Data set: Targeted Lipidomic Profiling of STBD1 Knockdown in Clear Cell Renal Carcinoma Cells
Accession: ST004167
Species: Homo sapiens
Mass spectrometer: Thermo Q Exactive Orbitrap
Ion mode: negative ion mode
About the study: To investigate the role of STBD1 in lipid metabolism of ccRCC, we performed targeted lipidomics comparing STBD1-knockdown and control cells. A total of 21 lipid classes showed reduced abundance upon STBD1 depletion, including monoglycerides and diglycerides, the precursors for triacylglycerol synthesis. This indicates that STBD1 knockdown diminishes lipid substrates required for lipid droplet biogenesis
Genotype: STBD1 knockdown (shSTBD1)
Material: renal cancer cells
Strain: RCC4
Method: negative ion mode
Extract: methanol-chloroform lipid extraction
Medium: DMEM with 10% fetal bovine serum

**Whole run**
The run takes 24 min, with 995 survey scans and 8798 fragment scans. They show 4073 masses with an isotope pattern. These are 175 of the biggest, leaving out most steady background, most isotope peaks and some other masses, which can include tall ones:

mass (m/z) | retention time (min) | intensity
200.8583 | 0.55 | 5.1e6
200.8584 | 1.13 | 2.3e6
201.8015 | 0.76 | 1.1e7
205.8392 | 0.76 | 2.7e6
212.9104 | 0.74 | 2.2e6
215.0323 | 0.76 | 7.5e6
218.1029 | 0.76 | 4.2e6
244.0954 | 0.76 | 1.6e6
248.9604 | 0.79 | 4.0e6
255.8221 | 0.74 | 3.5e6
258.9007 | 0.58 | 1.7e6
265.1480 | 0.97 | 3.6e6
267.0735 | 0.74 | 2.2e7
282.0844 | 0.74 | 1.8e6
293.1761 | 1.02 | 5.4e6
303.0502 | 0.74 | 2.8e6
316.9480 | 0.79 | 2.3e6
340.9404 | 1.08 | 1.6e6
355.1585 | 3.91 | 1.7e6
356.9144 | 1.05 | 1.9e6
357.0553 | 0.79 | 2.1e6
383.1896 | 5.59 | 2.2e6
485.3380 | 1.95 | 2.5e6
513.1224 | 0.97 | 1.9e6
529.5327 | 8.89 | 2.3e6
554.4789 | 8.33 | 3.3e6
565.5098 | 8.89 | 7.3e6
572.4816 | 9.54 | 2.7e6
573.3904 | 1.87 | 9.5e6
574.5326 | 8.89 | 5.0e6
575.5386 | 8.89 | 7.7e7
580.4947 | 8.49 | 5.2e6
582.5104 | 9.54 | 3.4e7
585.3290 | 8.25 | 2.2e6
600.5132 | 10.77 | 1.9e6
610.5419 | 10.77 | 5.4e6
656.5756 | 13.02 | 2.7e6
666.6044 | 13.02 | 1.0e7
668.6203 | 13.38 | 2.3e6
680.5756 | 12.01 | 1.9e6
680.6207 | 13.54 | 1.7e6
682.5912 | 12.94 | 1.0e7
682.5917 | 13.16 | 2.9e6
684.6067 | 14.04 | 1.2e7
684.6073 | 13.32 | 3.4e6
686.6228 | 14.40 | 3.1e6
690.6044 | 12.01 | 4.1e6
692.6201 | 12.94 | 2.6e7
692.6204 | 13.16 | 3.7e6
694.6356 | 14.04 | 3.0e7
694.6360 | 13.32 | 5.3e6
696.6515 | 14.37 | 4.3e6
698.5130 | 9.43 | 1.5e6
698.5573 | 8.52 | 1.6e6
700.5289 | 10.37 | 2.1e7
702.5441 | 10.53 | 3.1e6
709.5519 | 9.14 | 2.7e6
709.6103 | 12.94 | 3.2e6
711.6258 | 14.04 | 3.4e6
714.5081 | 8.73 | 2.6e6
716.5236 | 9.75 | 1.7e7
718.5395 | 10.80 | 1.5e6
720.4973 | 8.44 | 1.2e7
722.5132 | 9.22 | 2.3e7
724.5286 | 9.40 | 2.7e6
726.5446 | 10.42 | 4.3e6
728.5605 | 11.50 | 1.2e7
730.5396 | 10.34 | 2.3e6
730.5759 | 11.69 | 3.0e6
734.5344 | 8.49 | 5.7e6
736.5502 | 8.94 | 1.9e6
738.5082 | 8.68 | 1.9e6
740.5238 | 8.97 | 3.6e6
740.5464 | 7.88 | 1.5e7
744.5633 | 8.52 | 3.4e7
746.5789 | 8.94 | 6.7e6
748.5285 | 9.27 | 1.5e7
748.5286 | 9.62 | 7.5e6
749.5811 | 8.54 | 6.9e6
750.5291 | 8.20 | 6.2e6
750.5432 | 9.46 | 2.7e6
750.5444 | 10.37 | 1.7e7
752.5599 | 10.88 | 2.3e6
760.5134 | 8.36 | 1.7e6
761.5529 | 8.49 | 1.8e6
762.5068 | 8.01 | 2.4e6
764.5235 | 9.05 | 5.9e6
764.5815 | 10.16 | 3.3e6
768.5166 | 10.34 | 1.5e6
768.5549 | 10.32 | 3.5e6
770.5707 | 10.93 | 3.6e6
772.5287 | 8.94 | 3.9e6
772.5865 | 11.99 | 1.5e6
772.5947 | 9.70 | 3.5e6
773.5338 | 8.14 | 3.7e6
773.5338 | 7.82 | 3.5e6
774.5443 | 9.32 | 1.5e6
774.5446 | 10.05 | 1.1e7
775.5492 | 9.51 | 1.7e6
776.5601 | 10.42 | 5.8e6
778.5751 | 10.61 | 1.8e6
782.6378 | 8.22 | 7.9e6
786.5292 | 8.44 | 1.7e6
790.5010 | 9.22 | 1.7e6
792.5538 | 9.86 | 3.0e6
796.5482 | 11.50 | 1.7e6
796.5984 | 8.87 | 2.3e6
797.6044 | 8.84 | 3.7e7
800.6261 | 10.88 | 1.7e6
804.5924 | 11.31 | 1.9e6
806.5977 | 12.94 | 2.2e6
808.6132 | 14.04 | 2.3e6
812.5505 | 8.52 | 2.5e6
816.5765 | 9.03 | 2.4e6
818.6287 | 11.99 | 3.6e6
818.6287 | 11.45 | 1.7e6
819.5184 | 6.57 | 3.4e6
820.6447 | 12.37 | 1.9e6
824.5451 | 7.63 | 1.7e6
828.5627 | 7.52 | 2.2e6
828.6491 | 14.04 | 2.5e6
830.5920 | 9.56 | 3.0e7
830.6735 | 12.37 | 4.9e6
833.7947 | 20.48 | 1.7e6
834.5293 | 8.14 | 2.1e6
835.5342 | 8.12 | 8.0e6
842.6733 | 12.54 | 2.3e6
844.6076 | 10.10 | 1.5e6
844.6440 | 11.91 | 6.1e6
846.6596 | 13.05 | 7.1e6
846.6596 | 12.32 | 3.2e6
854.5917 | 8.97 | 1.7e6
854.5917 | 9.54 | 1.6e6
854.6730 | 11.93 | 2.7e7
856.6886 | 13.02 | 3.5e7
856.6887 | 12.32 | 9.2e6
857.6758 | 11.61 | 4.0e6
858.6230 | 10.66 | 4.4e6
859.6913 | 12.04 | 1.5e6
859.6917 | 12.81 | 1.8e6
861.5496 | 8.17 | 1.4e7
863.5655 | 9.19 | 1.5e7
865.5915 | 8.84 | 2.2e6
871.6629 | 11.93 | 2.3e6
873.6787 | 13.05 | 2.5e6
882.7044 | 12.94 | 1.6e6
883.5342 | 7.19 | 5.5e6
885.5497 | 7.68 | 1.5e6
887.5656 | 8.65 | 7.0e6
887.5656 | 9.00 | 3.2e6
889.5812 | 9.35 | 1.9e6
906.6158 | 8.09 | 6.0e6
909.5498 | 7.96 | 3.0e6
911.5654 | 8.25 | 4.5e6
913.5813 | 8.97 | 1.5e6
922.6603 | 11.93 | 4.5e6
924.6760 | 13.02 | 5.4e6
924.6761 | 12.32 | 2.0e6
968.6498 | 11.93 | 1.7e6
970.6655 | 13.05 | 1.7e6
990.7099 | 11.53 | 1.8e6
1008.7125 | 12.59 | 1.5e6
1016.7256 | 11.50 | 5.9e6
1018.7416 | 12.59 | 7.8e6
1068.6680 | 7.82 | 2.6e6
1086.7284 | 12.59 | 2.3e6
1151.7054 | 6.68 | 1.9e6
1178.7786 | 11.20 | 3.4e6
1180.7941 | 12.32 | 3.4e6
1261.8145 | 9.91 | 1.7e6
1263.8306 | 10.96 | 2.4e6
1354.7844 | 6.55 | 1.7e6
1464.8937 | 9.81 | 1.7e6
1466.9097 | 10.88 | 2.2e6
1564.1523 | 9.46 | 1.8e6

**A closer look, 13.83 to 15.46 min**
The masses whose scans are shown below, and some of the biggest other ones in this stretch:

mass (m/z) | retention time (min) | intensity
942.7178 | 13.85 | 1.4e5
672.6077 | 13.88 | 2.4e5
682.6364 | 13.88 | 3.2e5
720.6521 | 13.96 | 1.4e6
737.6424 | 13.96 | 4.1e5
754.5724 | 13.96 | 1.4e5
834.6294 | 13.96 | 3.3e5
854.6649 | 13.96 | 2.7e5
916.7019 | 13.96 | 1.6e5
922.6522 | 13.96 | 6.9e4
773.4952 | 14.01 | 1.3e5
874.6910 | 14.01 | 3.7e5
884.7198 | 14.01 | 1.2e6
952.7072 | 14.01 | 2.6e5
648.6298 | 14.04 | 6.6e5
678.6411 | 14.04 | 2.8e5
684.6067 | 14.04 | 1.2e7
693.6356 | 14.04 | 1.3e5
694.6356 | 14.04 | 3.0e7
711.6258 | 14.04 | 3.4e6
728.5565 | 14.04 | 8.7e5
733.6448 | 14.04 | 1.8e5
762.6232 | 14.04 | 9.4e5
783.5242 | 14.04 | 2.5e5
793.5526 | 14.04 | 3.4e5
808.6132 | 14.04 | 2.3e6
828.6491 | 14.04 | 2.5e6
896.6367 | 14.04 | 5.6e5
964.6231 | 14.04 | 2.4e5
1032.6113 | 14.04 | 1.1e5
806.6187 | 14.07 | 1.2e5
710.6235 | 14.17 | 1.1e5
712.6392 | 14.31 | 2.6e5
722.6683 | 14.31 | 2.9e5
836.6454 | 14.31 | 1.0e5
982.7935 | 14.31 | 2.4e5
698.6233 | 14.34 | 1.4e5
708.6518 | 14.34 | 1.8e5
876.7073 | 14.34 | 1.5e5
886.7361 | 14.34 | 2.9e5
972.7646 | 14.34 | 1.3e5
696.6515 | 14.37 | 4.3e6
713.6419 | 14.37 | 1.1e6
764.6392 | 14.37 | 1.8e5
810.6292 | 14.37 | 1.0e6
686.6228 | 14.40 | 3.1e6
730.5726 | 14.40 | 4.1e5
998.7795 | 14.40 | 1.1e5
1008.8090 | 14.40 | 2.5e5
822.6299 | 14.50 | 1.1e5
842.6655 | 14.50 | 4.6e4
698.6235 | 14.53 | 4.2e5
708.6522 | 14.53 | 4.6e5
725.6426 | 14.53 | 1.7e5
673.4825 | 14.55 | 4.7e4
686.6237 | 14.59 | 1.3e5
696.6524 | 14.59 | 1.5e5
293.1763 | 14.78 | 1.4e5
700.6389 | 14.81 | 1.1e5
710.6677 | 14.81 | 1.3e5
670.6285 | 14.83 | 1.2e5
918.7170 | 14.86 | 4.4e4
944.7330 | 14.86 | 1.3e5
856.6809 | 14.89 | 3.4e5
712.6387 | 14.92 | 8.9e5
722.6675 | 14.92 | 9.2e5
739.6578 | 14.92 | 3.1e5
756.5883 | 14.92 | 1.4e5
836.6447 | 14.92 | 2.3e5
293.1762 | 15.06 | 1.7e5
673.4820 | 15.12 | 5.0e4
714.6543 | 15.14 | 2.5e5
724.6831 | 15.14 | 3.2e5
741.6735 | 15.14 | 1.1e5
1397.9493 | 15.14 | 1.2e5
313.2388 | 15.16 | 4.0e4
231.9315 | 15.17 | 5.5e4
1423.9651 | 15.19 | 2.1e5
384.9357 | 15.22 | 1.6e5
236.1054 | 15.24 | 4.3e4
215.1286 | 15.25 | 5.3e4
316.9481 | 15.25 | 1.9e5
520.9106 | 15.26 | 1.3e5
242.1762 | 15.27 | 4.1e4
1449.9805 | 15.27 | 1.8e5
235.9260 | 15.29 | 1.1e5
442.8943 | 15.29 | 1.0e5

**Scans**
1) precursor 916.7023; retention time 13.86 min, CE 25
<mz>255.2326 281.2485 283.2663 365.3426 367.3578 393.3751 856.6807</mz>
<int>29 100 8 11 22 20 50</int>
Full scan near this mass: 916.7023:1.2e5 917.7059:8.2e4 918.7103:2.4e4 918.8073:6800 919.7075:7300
phosphatidylcholine; PC 42:1; C50H98NO8P; [M+HCOO]-.
Peaks: m/z 255.2326 C16H31O2-; m/z 281.2485 C18H33O2-; m/z 365.3426 C24H45O2-; m/z 367.3578 C24H47O2-; m/z 856.6807 C49H95NO8P- (loss of C2H4O2)

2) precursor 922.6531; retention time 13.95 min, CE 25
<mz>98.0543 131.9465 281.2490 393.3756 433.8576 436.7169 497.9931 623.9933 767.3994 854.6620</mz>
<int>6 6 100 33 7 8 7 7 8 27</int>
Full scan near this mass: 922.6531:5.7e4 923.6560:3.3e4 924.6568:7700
Ion formula probably C50H94NNaO10P-. This ion alone may not settle the call. Confidence 0.63.
Peaks: m/z 281.2490 C18H33O2-

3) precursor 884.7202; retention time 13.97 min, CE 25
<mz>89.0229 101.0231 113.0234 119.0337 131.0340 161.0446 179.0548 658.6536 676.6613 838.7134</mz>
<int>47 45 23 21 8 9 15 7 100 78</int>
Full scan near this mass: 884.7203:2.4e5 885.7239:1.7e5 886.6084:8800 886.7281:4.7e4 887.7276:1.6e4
The ion is C51H98NO10-. Confidence 0.97. Class: Sphingolipids.
Peaks: m/z 113.0234 C5H5O3-; m/z 131.0340 C5H7O4-; m/z 161.0446 C6H9O5-; m/z 676.6613 C44H86NO3-; m/z 838.7134 C50H96NO8- (loss of CH2O2)

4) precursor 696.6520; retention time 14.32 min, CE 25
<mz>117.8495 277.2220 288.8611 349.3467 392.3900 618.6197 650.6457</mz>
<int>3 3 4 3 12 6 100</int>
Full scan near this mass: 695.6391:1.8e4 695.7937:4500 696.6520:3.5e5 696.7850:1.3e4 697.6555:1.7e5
The ion is C43H86NO5-. Confidence 1.00.
Peaks: m/z 392.3900 C26H50NO-; m/z 618.6197 C41H80NO2- (loss of C2H6O3); m/z 650.6457 C42H84NO3- (loss of CH2O2)

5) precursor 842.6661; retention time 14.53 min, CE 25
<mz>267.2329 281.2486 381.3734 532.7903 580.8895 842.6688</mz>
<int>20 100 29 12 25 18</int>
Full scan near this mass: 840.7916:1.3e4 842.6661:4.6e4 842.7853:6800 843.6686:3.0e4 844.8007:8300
The ion is C48H93NO8P-. Confidence 0.91. Class: Glycerophospholipids. A better scan would help confirm this.
Peaks: m/z 267.2329 C17H31O2-; m/z 281.2486 C18H33O2-; m/z 381.3734 C25H49O2-; m/z 842.6688 C48H93NO8P- precursor

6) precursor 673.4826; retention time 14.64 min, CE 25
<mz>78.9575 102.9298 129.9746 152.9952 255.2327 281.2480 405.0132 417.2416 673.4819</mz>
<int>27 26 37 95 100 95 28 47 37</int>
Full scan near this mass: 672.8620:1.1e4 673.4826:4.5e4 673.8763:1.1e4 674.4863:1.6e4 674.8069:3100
phosphatidic acid; PA 16:0_18:1; C37H71O8P; [M-H]-.
Peaks: m/z 152.9952 C3H6O5P-; m/z 255.2327 C16H31O2-; m/z 281.2480 C18H33O2-; m/z 417.2416 C21H38O6P-; m/z 673.4819 C37H70O8P- precursor

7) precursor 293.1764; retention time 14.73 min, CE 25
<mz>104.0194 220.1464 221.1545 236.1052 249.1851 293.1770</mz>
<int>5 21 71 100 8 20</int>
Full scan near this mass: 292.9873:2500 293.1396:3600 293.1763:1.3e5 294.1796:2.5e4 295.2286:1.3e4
C17H25O4-; most likely C17H26O4 as [M-H]-. No structure assigned. Confidence 0.98.
Ranked candidates for C17H26O4 [M-H]-: CC(C)(C)C1=CC(O)(CCC(=O)O)C=C(C(C)(C)C)C1=O, p=0.37; CCOC(=O)C1=CC(O)(C(C)(C)C)C(=O)C(C(C)(C)C)=C1, p=0.04; (3,5-ditert-butyl-4-hydroxyphenyl) 3-hydroxypropanoate, CC(C)(C)c1cc(OC(=O)CCO)cc(C(C)(C)C)c1O, p=0.04; something else, p=0.55
Peaks: m/z 220.1464 C14H20O2-•; m/z 221.1545 C14H21O2- (loss of C3H4O2); m/z 236.1052 C13H16O4-•; m/z 249.1851 C16H25O2- (loss of CO2); m/z 293.1770 C17H25O4- precursor

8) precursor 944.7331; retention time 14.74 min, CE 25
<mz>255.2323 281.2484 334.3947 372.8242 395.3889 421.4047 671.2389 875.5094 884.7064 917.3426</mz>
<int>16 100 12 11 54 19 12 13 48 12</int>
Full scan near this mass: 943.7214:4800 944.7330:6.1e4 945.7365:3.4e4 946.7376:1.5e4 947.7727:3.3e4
Lipid: PC 18:1_26:0 (C52H102NO8P, [M+HCOO]-).
Peaks: m/z 255.2323 C16H31O2-; m/z 281.2484 C18H33O2-; m/z 395.3889 C26H51O2-; m/z 421.4047 C28H53O2-

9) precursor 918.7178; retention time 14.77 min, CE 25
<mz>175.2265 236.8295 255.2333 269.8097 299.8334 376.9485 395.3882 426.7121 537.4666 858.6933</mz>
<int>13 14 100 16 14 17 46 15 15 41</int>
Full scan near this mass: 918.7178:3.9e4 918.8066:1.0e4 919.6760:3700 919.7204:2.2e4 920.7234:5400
[M+HCOO]- of PC 16:0_26:0, C50H100NO8P (rule-based lipid annotation).
Peaks: m/z 255.2333 C16H31O2-; m/z 395.3882 C26H51O2-; m/z 537.4666 C30H66O5P-; m/z 858.6933 C49H97NO8P- (loss of C2H4O2)

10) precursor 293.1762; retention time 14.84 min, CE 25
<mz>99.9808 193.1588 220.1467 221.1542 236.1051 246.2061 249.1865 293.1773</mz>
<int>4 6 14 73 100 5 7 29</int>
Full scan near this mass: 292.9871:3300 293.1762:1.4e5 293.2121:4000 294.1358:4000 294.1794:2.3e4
The ion is C17H25O4-. Confidence 1.00.
Peaks: m/z 193.1588 C13H21O-; m/z 220.1467 C14H20O2-•; m/z 221.1542 C14H21O2- (loss of C3H4O2); m/z 236.1051 C13H16O4-•; m/z 249.1865 C16H25O2- (loss of CO2); m/z 293.1773 C17H25O4- precursor

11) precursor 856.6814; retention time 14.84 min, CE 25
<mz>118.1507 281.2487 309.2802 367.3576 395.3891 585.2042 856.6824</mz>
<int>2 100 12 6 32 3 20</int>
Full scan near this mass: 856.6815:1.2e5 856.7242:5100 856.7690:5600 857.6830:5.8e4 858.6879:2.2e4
[M-H]- of PE 44:1, C49H96NO8P. Confidence 0.97.
Peaks: m/z 281.2487 C18H33O2-; m/z 309.2802 C20H37O2-; m/z 367.3576 C24H47O2-; m/z 395.3891 C26H51O2-; m/z 856.6824 C49H95NO8P- precursor

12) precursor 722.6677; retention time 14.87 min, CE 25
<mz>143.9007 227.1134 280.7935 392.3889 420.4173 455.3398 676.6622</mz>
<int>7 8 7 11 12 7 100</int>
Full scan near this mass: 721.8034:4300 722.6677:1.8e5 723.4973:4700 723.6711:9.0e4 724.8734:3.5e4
The ion is C45H88NO5-. Confidence 1.00.
Peaks: m/z 392.3889 C26H50NO-; m/z 676.6622 C44H86NO3- (loss of CH2O2)

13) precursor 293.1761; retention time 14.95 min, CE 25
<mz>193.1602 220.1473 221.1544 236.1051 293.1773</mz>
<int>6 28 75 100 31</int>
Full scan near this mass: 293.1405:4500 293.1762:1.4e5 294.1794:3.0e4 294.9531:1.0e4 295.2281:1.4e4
C17H25O4-; most likely C17H26O4 as [M-H]-. No structure assigned. Confidence 0.99.
Ranked candidates for C17H26O4 [M-H]-: CC(C)(C)C1=CC(O)(CCC(=O)O)C=C(C(C)(C)C)C1=O, p=0.37; CCOC(=O)C1=CC(O)(C(C)(C)C)C(=O)C(C(C)(C)C)=C1, p=0.04; (3,5-ditert-butyl-4-hydroxyphenyl) 3-hydroxypropanoate, CC(C)(C)c1cc(OC(=O)CCO)cc(C(C)(C)C)c1O, p=0.04; something else, p=0.55
Peaks: m/z 193.1602 C13H21O-; m/z 220.1473 C14H20O2-•; m/z 221.1544 C14H21O2- (loss of C3H4O2); m/z 236.1051 C13H16O4-•; m/z 293.1773 C17H25O4- precursor

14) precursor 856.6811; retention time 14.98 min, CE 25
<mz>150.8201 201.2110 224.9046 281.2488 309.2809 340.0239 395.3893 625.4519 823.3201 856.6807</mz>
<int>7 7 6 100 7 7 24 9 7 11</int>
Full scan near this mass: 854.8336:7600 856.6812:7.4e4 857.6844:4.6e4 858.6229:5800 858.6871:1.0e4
[M-H]- of PE 44:1, C49H96NO8P. Confidence 0.95.
Peaks: m/z 281.2488 C18H33O2-; m/z 395.3893 C26H51O2-; m/z 856.6807 C49H95NO8P- precursor

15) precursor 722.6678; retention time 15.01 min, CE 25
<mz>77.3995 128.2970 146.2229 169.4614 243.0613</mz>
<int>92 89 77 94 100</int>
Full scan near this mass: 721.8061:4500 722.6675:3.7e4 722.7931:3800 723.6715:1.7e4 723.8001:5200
Ion formula probably C45H88NO5-. A better scan would help confirm this. Some main peaks are unassigned, so the spectrum may be mixed.

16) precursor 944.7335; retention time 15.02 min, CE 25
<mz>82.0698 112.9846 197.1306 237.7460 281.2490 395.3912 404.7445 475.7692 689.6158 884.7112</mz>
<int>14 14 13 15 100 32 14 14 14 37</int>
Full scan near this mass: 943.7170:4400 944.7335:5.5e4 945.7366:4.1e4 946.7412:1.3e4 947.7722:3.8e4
PC 18:1_26:0, C52H102NO8P, [M+HCOO]-; phosphatidylcholine by its class-specific fragments.
Peaks: m/z 197.1306 C8H22O3P-; m/z 281.2490 C18H33O2-; m/z 884.7112 C51H99NO8P- (loss of C2H4O2)

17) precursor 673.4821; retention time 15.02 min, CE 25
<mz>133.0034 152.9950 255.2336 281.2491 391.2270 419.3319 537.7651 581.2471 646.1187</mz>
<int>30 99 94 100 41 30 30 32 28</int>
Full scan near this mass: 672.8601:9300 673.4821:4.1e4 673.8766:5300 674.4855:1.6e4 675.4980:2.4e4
Fragments are those of a phosphatidic acid. Mass fits PA 16:0_18:1, C37H71O8P, as [M-H]-.
Peaks: m/z 152.9950 C3H6O5P-; m/z 255.2336 C16H31O2-; m/z 281.2491 C18H33O2-

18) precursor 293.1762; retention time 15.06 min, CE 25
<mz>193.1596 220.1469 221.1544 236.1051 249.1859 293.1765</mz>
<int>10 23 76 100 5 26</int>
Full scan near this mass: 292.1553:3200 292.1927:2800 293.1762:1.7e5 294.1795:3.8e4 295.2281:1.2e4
The ion is C17H25O4-. Confidence 1.00.
Peaks: m/z 193.1596 C13H21O-; m/z 220.1469 C14H20O2-•; m/z 221.1544 C14H21O2- (loss of C3H4O2); m/z 236.1051 C13H16O4-•; m/z 249.1859 C16H25O2- (loss of CO2); m/z 293.1765 C17H25O4- precursor

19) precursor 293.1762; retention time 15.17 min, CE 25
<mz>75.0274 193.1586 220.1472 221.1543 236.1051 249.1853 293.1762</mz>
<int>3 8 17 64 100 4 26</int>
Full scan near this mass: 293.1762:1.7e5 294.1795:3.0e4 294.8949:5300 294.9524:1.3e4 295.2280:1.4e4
The ion is C17H25O4-. Confidence 1.00.
Peaks: m/z 220.1472 C14H20O2-•; m/z 221.1543 C14H21O2- (loss of C3H4O2); m/z 236.1051 C13H16O4-•; m/z 249.1853 C16H25O2- (loss of CO2); m/z 293.1762 C17H25O4- precursor

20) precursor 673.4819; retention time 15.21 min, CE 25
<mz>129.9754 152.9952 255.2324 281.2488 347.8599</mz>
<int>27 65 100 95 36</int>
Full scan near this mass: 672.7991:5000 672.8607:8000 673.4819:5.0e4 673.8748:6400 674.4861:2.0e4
PA 16:0_18:1, C37H71O8P, [M-H]-; phosphatidic acid by its class-specific fragments.
Peaks: m/z 152.9952 C3H6O5P-; m/z 255.2324 C16H31O2-; m/z 281.2488 C18H33O2-

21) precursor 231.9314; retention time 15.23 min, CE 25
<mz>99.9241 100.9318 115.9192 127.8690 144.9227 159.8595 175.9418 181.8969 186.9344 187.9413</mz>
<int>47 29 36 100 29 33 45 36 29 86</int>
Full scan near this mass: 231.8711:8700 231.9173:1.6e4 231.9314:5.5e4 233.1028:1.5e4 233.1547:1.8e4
Likely inorganic or metal-containing ion. Confidence 0.80.

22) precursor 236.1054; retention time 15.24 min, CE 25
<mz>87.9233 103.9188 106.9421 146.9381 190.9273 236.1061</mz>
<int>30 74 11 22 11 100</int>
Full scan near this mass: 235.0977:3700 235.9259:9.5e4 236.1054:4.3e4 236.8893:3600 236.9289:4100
Likely inorganic or metal-containing ion. Confidence 0.80. The spectrum may be mixed.

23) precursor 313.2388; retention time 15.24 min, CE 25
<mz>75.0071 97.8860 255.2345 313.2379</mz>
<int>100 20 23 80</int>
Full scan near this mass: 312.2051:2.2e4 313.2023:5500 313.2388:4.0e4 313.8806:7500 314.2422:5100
Ion formula probably C18H33O4-.

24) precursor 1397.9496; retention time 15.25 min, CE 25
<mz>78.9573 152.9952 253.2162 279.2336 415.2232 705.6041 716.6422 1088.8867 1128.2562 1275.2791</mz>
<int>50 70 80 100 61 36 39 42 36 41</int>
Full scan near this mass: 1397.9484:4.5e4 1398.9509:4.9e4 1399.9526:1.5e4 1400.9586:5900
Tentatively the lipid CL 68:5 (C77H140O17P2, [M-H]-).

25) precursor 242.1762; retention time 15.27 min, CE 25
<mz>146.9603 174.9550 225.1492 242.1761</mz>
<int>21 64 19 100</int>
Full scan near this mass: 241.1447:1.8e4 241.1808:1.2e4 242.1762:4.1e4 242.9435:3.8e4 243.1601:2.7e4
The ion is C13H24NO3-. A better scan would help confirm this.

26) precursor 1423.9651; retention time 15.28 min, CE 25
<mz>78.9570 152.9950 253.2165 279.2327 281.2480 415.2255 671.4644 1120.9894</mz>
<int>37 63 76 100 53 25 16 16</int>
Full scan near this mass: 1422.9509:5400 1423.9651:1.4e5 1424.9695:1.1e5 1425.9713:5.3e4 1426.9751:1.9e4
C79H141O17P2-; most likely C79H142O17P2 as [M-H]-. No structure assigned. Confidence 0.81.
Peaks: m/z 152.9950 C3H6O5P-; m/z 253.2165 C16H29O2-; m/z 279.2327 C18H31O2-; m/z 281.2480 C18H33O2-; m/z 415.2255 C21H36O6P-

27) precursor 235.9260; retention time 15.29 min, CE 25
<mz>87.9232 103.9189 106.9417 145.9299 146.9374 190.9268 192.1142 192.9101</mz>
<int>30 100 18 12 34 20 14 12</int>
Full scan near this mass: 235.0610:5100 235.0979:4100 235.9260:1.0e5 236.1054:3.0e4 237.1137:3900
Likely inorganic or metal-containing ion. Confidence 0.80.

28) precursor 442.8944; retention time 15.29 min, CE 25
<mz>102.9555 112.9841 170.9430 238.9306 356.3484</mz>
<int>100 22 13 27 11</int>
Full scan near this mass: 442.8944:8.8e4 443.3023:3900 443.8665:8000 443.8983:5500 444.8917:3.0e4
Likely inorganic or metal-containing ion. Confidence 0.80.

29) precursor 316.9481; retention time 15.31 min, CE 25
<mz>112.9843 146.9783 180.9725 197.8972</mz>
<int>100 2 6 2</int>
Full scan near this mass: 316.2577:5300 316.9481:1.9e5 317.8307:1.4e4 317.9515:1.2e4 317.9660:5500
Likely inorganic or metal-containing ion. Confidence 0.65.

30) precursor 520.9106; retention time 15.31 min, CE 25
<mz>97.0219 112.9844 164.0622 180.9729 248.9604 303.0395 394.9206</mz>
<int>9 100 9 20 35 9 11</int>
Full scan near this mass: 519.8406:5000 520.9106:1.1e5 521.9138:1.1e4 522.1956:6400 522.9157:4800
Likely inorganic or metal-containing ion. Confidence 0.80.

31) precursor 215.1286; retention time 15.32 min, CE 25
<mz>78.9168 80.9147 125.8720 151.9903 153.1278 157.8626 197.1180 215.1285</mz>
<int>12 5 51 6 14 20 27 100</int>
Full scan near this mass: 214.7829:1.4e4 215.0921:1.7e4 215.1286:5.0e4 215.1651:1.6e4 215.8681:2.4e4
C11H19O4-; most likely C11H20O4 as [M-H]-. No structure assigned.

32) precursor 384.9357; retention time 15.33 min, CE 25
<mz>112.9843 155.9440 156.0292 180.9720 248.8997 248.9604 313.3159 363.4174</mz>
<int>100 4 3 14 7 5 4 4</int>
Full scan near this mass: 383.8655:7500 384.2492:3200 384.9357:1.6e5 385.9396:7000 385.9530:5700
Probably not a sample metabolite as such: salt cluster ion, C6O6F9Na2-. Confidence 0.96.

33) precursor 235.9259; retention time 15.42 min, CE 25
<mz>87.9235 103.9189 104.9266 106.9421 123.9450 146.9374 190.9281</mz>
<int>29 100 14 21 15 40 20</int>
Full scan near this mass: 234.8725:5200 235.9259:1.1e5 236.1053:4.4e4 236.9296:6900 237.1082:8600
Likely inorganic or metal-containing ion. Confidence 0.80.

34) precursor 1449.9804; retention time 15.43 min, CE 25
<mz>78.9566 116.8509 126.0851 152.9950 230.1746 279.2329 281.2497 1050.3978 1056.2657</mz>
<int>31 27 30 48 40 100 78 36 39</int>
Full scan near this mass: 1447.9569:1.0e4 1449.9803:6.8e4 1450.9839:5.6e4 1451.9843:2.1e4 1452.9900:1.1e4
Tentatively the lipid CL 72:7 (C81H144O17P2, [M-H]-).

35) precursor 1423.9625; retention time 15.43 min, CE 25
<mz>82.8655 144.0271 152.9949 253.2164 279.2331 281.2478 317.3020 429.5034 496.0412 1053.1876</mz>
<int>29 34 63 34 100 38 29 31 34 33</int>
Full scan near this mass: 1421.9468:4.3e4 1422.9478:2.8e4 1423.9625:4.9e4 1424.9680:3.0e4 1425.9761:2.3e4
Ion formula probably C79H141O17P2-. A better scan would help confirm this. Confidence 0.74.
Peaks: m/z 152.9949 C3H6O5P-; m/z 253.2164 C16H29O2-; m/z 279.2331 C18H31O2-; m/z 281.2478 C18H33O2-

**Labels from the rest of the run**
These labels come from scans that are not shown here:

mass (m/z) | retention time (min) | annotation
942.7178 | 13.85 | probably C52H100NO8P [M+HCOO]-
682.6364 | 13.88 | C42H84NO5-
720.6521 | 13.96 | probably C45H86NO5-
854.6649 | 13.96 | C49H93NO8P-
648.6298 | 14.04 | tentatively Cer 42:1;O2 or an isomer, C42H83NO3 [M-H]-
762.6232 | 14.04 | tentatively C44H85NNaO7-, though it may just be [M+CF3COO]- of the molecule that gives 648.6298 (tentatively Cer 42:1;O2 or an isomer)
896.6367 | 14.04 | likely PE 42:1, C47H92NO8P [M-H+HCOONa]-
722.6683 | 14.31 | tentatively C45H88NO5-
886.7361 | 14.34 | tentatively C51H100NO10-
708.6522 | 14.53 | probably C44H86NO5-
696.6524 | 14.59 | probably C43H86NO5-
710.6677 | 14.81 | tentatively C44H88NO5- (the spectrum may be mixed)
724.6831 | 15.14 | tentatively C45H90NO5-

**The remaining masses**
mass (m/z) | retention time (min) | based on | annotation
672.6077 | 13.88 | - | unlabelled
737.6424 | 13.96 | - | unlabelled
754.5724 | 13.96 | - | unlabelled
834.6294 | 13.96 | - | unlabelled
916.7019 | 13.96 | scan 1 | PC 42:1, C50H98NO8P [M+HCOO]-
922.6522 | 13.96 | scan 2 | tentatively C50H94NNaO10P-
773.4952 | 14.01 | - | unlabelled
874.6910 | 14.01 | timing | probably [M+Cl]- of the molecule that gives 884.7198 (C50H97NO8)
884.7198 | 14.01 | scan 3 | C51H98NO10-, which with 874.6910 and 952.7072 fits [M+HCOO]- of C50H97NO8
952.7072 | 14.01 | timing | probably [M+HCOO+HCOONa]- of the molecule that gives 884.7198 (C50H97NO8)
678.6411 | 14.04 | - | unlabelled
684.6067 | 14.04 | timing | probably [M+Cl]- of the molecule that gives 648.6298 (tentatively Cer 42:1;O2 or an isomer)
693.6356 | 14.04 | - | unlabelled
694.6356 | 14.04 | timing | probably [M+HCOO]- of the molecule that gives 648.6298 (tentatively Cer 42:1;O2 or an isomer)
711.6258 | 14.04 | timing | probably [M+NO3]- of the molecule that gives 648.6298 (tentatively Cer 42:1;O2 or an isomer)
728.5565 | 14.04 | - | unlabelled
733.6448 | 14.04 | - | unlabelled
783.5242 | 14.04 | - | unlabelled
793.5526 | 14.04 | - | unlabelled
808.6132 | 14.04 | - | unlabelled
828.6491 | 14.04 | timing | probably [M-H]- of the molecule that gives 896.6367 (likely PE 42:1)
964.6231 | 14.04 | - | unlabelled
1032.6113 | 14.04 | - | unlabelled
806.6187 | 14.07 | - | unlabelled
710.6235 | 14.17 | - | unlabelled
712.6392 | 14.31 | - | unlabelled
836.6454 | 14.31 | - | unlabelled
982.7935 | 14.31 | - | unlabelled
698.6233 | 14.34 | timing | probably [M+Cl]- of the molecule that gives 722.6683 (tentatively C43H85NO3)
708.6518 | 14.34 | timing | probably [M+HCOO]- of the molecule that gives 722.6683 (tentatively C43H85NO3)
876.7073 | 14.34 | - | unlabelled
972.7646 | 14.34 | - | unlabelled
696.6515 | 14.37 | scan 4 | C43H86NO5-, which with 686.6228, 713.6419 and 764.6392 fits [M+HCOO]- of C42H85NO3
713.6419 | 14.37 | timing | probably [M+NO3]- of the molecule that gives 696.6515 (C42H85NO3)
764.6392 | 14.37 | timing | probably [M+HCOO+HCOONa]- of the molecule that gives 696.6515 (C42H85NO3)
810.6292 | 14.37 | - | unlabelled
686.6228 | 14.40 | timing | probably [M+Cl]- of the molecule that gives 696.6515 (C42H85NO3)
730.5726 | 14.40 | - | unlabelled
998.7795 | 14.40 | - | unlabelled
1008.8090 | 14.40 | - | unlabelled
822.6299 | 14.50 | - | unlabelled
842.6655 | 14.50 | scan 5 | probably C48H93NO8P-
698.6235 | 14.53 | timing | probably [M+Cl]- of the molecule that gives 708.6522 (C43H85NO3)
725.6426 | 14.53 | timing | probably [M+NO3]- of the molecule that gives 708.6522 (C43H85NO3)
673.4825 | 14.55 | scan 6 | PA 16:0_18:1, C37H71O8P [M-H]-
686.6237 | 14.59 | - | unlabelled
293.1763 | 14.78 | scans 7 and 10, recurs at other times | probably C17H26O4 [M-H]- (perhaps background, or a peak's tail)
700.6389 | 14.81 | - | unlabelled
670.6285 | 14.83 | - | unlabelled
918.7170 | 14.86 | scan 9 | PC 16:0_26:0, C50H100NO8P [M+HCOO]-
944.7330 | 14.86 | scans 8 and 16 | PC 18:1_26:0, C52H102NO8P [M+HCOO]-
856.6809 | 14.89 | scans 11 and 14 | PE 44:1, C49H96NO8P [M-H]-
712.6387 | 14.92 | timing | probably [M+Cl]- of the molecule that gives 722.6675 (C44H87NO3)
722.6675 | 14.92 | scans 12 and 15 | C45H88NO5-, which with 712.6387 and 739.6578 fits [M+HCOO]- of C44H87NO3
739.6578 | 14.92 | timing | probably [M+NO3]- of the molecule that gives 722.6675 (C44H87NO3)
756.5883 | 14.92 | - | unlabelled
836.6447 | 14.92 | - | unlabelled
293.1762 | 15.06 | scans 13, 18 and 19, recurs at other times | probably C17H26O4 [M-H]- (perhaps background, or a peak's tail)
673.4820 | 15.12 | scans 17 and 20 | PA 16:0_18:1, C37H71O8P [M-H]-
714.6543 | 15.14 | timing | probably [M+Cl]- of the molecule that gives 724.6831 (tentatively C44H89NO3)
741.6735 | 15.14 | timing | probably [M+NO3]- of the molecule that gives 724.6831 (tentatively C44H89NO3)
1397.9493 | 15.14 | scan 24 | tentatively CL 68:5, C77H140O17P2 [M-H]-
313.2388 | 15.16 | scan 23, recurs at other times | tentatively C18H33O4- (perhaps background, or a peak's tail)
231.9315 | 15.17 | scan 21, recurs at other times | probably an inorganic or metal-containing ion (perhaps background, or a peak's tail)
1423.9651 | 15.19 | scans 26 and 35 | probably C79H142O17P2 [M-H]-
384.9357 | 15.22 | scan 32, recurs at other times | probably a salt cluster ion (perhaps background, or a peak's tail)
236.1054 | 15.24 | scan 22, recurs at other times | probably an inorganic or metal-containing ion (perhaps background, or a peak's tail)
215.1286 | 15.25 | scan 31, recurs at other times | probably C11H20O4 [M-H]- (perhaps background, or a peak's tail)
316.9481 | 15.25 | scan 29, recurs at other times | probably an inorganic or metal-containing ion (perhaps background, or a peak's tail)
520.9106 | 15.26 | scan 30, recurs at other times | probably an inorganic or metal-containing ion (perhaps background, or a peak's tail)
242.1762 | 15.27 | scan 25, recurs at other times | probably C13H24NO3- (perhaps background, or a peak's tail)
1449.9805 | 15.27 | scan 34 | tentatively CL 72:7, C81H144O17P2 [M-H]-
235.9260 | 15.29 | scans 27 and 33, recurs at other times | probably an inorganic or metal-containing ion (perhaps background, or a peak's tail)
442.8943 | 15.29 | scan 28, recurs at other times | probably an inorganic or metal-containing ion (perhaps background, or a peak's tail)

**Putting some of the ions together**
- At 14.01 min, 3 masses probably come from one molecule, C50H97NO8: 884.7198 [M+HCOO]-, 874.6910 [M+Cl]- and 952.7072 [M+HCOO+HCOONa]-.
- At 14.04 min, 2 masses probably come from one molecule, likely PE 42:1 (C47H92NO8P): 896.6367 [M-H+HCOONa]- and 828.6491 [M-H]-.
- At 14.04 min, 4 masses probably come from one molecule, tentatively Cer 42:1;O2 or an isomer (C42H83NO3): 648.6298 [M-H]-, 694.6356 [M+HCOO]-, 684.6067 [M+Cl]- and 711.6258 [M+NO3]-.
- At 14.31 min, 3 masses probably come from one molecule, C43H85NO3: 722.6683 [M+CH3COO]-, 708.6518 [M+HCOO]- and 698.6233 [M+Cl]-.
- At 14.37 min, 4 masses probably come from one molecule, C42H85NO3: 696.6515 [M+HCOO]-, 686.6228 [M+Cl]-, 713.6419 [M+NO3]- and 764.6392 [M+HCOO+HCOONa]-.
- At 14.53 min, 3 masses probably come from one molecule, C43H85NO3: 708.6522 [M+HCOO]-, 698.6235 [M+Cl]- and 725.6426 [M+NO3]-.
- At 14.92 min, 3 masses probably come from one molecule, C44H87NO3: 722.6675 [M+HCOO]-, 712.6387 [M+Cl]- and 739.6578 [M+NO3]-.
- At 15.14 min, 3 masses probably come from one molecule, C44H89NO3: 724.6831 [M+HCOO]-, 714.6543 [M+Cl]- and 741.6735 [M+NO3]-.